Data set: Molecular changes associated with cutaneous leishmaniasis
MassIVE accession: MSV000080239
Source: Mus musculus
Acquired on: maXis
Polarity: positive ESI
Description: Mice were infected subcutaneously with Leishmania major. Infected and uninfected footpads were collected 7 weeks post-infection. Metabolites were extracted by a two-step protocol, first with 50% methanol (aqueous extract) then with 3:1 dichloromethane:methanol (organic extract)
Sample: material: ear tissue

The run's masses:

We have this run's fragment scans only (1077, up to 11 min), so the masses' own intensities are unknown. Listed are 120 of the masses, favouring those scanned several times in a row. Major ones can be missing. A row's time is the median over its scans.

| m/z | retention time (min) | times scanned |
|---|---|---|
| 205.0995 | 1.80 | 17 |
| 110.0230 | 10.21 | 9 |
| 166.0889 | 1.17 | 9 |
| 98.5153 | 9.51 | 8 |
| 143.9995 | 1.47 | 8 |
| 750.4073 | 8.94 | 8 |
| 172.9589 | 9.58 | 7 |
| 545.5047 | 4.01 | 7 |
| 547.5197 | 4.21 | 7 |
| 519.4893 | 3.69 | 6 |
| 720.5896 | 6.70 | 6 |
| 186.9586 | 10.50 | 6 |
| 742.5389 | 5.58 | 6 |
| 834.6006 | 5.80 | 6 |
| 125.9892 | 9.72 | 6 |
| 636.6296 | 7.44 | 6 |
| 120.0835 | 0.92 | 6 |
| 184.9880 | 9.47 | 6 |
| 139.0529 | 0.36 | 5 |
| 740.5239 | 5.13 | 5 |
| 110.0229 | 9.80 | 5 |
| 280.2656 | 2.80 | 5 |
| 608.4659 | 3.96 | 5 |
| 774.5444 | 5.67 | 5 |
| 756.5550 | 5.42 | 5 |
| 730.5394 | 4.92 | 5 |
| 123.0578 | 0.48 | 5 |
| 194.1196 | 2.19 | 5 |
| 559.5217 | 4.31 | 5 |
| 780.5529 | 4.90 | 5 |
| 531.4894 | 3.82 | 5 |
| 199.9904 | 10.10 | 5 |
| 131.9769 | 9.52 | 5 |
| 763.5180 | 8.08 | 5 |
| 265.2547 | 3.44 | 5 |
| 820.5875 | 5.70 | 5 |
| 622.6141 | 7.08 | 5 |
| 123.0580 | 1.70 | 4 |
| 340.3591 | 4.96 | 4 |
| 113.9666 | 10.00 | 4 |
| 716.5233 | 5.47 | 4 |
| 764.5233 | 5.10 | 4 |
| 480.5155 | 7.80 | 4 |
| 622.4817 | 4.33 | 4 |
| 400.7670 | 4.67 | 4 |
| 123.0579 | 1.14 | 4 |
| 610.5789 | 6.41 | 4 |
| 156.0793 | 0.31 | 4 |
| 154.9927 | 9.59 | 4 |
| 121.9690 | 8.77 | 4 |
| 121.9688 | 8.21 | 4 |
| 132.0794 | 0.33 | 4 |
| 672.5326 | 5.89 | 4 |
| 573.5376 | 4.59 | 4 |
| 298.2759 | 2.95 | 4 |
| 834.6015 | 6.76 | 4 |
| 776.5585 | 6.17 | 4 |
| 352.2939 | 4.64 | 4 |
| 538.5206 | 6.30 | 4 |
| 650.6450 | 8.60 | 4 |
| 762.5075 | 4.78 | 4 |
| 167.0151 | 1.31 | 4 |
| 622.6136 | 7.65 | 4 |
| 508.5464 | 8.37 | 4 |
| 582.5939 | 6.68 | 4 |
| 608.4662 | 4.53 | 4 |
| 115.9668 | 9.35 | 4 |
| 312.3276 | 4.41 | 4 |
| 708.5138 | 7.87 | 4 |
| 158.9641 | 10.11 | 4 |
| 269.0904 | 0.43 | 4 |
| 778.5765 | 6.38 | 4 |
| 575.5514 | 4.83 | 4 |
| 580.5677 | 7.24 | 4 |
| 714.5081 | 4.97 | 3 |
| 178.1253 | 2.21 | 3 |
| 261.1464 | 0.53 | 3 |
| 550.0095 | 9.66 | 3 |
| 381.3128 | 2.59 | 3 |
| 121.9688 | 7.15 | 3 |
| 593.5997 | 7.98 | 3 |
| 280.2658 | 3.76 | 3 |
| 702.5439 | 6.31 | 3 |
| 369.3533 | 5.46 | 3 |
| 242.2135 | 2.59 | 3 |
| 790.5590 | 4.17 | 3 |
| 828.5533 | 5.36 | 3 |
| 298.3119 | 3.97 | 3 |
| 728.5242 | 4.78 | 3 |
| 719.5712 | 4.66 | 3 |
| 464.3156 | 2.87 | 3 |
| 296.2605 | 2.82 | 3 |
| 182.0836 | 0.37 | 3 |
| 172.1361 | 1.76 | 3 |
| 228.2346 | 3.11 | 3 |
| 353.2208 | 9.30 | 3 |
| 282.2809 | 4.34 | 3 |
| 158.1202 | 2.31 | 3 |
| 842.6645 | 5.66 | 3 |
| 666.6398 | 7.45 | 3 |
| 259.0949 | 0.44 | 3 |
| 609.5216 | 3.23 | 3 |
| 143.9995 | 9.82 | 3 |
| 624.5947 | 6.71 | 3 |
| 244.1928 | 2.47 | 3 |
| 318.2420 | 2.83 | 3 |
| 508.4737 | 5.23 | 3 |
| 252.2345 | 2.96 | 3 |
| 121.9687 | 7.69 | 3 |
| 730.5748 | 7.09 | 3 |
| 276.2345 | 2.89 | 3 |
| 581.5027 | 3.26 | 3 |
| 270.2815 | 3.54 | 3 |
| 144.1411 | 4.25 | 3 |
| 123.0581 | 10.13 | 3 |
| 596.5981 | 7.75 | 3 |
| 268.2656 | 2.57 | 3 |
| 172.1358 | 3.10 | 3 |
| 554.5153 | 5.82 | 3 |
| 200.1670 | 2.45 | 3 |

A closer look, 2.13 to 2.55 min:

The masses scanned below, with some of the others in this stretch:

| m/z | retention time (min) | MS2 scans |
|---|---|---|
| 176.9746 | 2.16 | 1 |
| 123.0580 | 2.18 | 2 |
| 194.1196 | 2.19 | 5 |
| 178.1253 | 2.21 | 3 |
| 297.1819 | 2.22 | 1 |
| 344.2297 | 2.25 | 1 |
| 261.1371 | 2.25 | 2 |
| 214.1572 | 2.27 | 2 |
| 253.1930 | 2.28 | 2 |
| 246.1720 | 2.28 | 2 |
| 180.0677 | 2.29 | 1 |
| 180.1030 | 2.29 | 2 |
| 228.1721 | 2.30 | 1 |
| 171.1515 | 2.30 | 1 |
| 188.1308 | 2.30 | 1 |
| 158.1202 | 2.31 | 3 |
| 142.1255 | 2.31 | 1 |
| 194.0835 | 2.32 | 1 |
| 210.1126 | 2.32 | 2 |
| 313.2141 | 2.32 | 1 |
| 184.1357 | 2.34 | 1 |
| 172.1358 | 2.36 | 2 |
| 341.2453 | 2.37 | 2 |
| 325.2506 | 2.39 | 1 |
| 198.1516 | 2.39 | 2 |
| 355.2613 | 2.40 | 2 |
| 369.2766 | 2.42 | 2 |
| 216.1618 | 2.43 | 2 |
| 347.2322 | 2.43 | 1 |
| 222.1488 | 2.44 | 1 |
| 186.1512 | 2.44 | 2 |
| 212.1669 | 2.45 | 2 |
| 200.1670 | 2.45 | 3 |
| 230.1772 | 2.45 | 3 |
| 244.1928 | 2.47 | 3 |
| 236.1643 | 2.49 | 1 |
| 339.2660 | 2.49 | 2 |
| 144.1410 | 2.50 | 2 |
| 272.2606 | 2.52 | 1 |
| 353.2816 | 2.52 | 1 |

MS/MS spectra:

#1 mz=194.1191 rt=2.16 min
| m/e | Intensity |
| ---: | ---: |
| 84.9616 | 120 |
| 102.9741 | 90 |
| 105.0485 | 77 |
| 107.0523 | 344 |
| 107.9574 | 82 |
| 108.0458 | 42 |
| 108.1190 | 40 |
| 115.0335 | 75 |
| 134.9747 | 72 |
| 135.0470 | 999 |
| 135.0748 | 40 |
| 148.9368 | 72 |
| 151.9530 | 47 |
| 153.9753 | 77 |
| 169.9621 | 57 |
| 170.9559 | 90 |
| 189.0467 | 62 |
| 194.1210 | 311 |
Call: The ion is C11H16NO2+. A better scan would help confirm this. Much of the strong signal is not assigned to this ion.

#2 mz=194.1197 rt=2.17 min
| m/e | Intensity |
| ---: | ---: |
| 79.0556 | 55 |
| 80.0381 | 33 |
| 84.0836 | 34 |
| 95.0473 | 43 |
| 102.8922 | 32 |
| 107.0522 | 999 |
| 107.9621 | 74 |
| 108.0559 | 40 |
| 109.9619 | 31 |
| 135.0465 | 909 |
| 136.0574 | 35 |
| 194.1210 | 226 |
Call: The ion is C11H16NO2+. A better scan would help confirm this. Much of the strong signal is not assigned to this ion.

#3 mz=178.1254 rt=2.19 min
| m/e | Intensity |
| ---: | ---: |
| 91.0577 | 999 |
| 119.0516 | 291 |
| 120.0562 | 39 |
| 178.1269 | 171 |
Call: Precursor loses C3H9N to 119.0516. Formula candidates: C8H20NOS+ 0.50.

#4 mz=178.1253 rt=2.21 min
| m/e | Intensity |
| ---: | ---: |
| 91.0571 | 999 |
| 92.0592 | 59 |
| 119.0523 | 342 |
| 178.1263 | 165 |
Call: Precursor loses C3H9N to 119.0523. Formula candidates: C8H20NOS+ 0.48.

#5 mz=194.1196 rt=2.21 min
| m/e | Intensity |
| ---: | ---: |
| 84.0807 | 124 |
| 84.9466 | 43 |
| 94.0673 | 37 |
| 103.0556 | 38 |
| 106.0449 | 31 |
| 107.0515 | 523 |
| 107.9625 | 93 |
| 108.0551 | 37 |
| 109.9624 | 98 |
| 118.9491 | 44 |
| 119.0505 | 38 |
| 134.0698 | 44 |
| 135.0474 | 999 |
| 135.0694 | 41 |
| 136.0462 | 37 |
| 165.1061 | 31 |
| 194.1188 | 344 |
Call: The ion is C11H16NO2+. A better scan would help confirm this. Much of the strong signal is not assigned to this ion.

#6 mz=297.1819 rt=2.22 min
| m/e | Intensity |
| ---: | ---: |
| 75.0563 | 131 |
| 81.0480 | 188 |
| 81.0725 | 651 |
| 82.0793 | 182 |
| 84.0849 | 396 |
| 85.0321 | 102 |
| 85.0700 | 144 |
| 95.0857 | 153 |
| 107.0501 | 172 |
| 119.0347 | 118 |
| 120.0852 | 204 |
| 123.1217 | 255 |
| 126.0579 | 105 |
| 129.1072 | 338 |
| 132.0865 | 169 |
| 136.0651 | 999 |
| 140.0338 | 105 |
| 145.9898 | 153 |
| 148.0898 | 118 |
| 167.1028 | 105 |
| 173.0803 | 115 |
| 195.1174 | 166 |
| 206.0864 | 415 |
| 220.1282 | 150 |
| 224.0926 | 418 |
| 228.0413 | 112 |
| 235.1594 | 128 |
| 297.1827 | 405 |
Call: By mass alone: 95.0857 C7H11+, 75.0563 C2H7N2O+.

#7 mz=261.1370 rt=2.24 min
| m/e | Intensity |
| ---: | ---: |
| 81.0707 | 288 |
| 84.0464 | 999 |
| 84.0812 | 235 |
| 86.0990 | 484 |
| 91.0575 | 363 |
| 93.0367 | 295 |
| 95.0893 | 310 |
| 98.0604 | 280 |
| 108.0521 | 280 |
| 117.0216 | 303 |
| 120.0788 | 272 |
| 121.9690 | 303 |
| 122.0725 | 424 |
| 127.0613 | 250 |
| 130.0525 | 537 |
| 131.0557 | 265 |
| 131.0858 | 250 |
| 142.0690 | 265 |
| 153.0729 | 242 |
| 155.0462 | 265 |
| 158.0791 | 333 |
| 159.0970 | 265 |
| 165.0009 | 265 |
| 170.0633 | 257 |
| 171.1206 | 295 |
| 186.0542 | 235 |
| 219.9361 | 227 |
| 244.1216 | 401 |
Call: By mass alone: 131.0858 C10H11+, 84.0812 C5H10N+, 81.0707 C6H9+.

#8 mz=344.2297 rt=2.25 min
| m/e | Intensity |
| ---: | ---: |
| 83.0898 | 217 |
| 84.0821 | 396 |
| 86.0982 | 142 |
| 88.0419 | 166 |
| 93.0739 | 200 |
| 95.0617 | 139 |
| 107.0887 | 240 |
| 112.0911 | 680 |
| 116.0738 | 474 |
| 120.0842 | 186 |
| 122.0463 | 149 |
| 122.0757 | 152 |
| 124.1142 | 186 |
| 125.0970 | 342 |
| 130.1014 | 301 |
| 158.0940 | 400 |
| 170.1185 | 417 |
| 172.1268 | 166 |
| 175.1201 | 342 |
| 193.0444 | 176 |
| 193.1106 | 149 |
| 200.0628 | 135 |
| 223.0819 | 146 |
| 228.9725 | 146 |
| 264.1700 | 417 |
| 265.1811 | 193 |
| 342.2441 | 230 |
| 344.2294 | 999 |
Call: By mass alone: 95.0617 C5H7N2+, 84.0821 C5H10N+.

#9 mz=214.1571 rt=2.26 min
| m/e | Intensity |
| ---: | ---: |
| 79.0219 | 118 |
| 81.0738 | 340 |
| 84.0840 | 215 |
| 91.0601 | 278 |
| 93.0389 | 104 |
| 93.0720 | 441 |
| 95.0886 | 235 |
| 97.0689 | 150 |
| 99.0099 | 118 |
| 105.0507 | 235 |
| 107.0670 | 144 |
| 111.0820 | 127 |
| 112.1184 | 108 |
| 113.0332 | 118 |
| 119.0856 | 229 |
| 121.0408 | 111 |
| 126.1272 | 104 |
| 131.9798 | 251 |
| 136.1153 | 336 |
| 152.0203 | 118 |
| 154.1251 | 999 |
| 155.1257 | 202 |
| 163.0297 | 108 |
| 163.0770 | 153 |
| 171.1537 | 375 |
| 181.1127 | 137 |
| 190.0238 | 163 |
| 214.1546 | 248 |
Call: By mass alone: 126.1272 C8H16N+, 111.0820 C7H11O+.

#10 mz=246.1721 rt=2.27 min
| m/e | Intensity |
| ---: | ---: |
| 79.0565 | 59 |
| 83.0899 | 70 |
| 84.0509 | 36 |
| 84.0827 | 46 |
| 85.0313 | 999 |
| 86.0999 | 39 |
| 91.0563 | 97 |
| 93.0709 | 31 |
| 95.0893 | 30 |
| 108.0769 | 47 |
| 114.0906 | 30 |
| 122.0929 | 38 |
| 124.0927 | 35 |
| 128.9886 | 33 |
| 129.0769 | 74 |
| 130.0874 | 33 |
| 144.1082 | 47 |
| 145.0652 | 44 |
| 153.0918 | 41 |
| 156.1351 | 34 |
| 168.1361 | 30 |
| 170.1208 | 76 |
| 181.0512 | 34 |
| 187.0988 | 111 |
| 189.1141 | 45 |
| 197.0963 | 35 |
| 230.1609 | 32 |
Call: Ion formula probably C12H24NO4+. Much of the strong signal is not assigned to this ion.

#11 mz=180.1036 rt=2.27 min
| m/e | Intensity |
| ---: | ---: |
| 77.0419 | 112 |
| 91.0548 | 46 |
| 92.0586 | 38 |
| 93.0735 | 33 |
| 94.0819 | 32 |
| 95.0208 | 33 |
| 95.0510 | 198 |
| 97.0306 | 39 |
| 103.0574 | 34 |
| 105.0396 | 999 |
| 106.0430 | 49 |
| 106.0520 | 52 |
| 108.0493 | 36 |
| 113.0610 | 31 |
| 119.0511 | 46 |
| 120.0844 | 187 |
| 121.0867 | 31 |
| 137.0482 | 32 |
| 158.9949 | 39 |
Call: Ion formula probably C10H14NO2+. Much of the strong signal is not assigned to this ion.

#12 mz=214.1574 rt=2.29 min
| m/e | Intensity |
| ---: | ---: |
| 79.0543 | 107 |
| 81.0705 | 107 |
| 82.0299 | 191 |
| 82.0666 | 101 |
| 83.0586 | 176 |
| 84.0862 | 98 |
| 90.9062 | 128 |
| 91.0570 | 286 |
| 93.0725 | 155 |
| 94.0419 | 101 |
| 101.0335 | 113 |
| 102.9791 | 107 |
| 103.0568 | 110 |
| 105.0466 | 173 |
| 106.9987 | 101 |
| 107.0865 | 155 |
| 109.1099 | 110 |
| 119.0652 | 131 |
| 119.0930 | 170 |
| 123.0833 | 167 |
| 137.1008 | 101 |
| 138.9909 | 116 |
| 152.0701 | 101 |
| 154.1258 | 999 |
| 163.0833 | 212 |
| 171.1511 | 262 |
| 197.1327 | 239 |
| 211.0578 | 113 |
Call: Precursor loses HNCO to 171.1511. By mass alone: 171.1511 C9H19N2O+, 107.0865 C8H11+, 82.0666 C5H8N+, 82.0299 C4H4NO+, 81.0705 C6H9+.

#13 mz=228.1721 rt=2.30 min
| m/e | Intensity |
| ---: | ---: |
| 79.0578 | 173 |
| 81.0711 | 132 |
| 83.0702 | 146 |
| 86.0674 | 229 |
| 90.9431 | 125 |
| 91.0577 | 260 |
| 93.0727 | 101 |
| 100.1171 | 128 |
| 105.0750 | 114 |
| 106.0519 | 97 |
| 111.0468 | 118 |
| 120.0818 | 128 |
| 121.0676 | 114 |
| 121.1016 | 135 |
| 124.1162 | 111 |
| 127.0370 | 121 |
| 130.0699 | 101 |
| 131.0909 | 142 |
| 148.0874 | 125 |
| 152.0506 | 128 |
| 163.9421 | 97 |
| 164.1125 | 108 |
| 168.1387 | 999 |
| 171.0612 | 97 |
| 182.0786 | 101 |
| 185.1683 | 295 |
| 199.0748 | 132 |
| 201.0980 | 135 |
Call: By mass alone: 121.1016 C9H13+, 120.0818 C8H10N+, 81.0711 C6H9+.

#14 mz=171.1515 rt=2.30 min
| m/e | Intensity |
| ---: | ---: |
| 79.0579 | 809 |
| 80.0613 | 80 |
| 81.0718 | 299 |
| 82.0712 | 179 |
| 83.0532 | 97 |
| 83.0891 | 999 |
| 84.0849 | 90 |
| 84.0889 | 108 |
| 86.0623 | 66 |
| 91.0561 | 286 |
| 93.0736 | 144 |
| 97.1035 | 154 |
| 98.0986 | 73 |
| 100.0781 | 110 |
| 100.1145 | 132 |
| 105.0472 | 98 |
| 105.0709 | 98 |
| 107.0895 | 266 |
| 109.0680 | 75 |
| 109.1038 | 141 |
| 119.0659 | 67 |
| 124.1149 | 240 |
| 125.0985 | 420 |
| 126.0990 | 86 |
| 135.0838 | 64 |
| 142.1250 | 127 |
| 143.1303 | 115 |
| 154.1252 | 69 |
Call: Not annotated.

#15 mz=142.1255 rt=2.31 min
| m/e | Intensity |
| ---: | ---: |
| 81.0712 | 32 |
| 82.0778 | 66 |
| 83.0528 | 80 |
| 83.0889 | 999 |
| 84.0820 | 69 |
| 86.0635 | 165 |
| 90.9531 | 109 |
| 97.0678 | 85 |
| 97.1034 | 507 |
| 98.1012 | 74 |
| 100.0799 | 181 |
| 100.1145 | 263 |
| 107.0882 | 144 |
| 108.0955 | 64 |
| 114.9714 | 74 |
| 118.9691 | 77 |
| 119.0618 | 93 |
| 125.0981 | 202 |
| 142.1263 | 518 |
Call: Precursor loses NH3 to 125.0981, C2H2O to 100.1145, CH3NO to 97.1034, C4H8 to 86.0635. By mass alone: 84.0820 C5H10N+.

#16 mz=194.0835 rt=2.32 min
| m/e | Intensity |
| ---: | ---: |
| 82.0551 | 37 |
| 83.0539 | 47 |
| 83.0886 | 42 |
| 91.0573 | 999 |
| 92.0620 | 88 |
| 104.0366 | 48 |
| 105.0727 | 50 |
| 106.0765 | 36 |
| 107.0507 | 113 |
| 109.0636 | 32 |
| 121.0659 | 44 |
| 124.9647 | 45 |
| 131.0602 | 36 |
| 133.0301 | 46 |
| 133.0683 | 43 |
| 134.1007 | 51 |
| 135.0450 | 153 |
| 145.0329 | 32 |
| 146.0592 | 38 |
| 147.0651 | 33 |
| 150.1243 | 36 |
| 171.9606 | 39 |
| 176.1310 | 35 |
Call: Formula candidates: C7H16NO3S+ 0.23.

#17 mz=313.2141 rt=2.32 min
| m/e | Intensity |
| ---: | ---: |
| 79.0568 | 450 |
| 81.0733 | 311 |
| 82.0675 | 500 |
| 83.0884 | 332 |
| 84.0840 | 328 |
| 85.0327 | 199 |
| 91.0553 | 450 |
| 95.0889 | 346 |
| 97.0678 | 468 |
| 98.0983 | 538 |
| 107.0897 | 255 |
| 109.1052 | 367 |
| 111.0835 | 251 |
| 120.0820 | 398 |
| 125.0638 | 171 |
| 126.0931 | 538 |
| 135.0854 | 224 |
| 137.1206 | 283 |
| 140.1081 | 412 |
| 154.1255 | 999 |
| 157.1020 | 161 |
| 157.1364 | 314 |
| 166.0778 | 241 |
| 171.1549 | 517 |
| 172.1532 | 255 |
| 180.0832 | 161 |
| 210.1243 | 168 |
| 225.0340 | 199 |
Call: By mass alone: 157.1020 C12H13+, 126.0931 C7H12NO+, 91.0553 C7H7+.

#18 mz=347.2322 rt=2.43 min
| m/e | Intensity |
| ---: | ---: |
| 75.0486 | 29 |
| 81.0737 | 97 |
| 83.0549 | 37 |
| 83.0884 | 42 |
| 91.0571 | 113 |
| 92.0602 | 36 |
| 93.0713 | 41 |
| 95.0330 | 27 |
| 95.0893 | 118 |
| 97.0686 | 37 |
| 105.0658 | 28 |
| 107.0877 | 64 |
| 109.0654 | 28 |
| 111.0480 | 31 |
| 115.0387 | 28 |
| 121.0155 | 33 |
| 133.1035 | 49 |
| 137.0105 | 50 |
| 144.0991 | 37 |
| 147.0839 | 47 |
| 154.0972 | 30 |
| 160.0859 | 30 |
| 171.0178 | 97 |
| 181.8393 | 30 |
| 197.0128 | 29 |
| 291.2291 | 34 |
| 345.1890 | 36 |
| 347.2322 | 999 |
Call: Ion formula probably C18H32N2NaO3+. This ion alone may not settle the call.

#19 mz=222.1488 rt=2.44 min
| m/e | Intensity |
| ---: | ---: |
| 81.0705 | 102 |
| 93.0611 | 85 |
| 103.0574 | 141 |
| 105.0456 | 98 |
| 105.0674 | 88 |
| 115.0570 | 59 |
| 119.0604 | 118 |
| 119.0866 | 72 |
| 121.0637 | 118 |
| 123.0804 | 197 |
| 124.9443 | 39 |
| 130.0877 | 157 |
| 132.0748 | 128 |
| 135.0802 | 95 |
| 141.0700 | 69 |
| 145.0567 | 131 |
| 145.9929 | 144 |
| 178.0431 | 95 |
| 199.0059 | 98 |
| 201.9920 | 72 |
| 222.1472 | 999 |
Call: Ion formula probably C11H21NNaO2+. This ion alone may not settle the call.

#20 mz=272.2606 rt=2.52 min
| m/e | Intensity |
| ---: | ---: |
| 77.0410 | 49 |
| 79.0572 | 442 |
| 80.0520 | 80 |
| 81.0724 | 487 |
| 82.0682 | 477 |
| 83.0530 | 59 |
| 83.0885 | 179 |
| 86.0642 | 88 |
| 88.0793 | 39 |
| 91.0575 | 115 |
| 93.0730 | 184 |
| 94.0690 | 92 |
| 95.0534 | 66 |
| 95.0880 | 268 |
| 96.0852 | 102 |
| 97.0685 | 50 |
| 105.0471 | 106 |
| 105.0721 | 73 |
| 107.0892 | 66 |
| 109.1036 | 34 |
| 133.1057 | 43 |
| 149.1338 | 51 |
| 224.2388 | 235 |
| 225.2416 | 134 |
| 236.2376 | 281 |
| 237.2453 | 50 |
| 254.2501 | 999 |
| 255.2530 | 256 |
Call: Ion formula probably C16H34NO2+. A better scan would help confirm this. Much of the strong signal is not assigned to this ion.

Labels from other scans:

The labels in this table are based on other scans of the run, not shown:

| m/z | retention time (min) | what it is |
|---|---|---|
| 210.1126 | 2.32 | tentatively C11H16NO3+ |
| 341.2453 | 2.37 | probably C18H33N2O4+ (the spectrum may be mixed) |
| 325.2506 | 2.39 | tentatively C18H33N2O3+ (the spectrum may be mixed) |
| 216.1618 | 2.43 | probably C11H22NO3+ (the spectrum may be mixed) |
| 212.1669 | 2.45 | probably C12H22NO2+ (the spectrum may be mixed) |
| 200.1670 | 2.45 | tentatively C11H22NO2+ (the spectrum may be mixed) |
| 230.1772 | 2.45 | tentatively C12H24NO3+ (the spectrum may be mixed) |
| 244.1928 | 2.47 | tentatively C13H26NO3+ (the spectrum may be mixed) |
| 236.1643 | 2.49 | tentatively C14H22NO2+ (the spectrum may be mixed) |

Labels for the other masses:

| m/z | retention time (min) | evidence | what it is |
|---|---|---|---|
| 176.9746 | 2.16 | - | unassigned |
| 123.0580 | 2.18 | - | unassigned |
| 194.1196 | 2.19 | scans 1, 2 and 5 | probably C11H16NO2+ (the spectrum may be mixed) |
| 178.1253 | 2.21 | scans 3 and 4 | unassigned |
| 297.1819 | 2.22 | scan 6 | unassigned |
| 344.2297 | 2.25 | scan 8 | unassigned |
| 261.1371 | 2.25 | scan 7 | unassigned |
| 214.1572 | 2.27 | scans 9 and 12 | unassigned |
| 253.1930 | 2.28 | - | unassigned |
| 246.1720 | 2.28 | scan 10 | tentatively C12H24NO4+ (the spectrum may be mixed) |
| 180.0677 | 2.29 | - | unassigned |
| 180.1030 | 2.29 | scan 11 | tentatively C10H14NO2+ (the spectrum may be mixed) |
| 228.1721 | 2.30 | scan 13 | unassigned |
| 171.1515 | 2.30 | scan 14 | unassigned |
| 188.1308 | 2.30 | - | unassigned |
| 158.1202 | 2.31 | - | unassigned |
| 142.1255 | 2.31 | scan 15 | unassigned |
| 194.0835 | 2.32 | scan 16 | unassigned |
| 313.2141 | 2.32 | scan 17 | unassigned |
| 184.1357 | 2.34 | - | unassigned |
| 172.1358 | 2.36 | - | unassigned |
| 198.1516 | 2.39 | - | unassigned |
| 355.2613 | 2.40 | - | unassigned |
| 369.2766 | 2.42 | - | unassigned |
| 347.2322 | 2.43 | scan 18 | tentatively C18H32N2NaO3+ |
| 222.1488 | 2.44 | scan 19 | tentatively C11H21NNaO2+ |
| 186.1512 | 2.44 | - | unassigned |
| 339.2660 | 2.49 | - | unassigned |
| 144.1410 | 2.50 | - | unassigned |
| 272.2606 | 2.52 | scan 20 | tentatively C16H34NO2+ (the spectrum may be mixed) |
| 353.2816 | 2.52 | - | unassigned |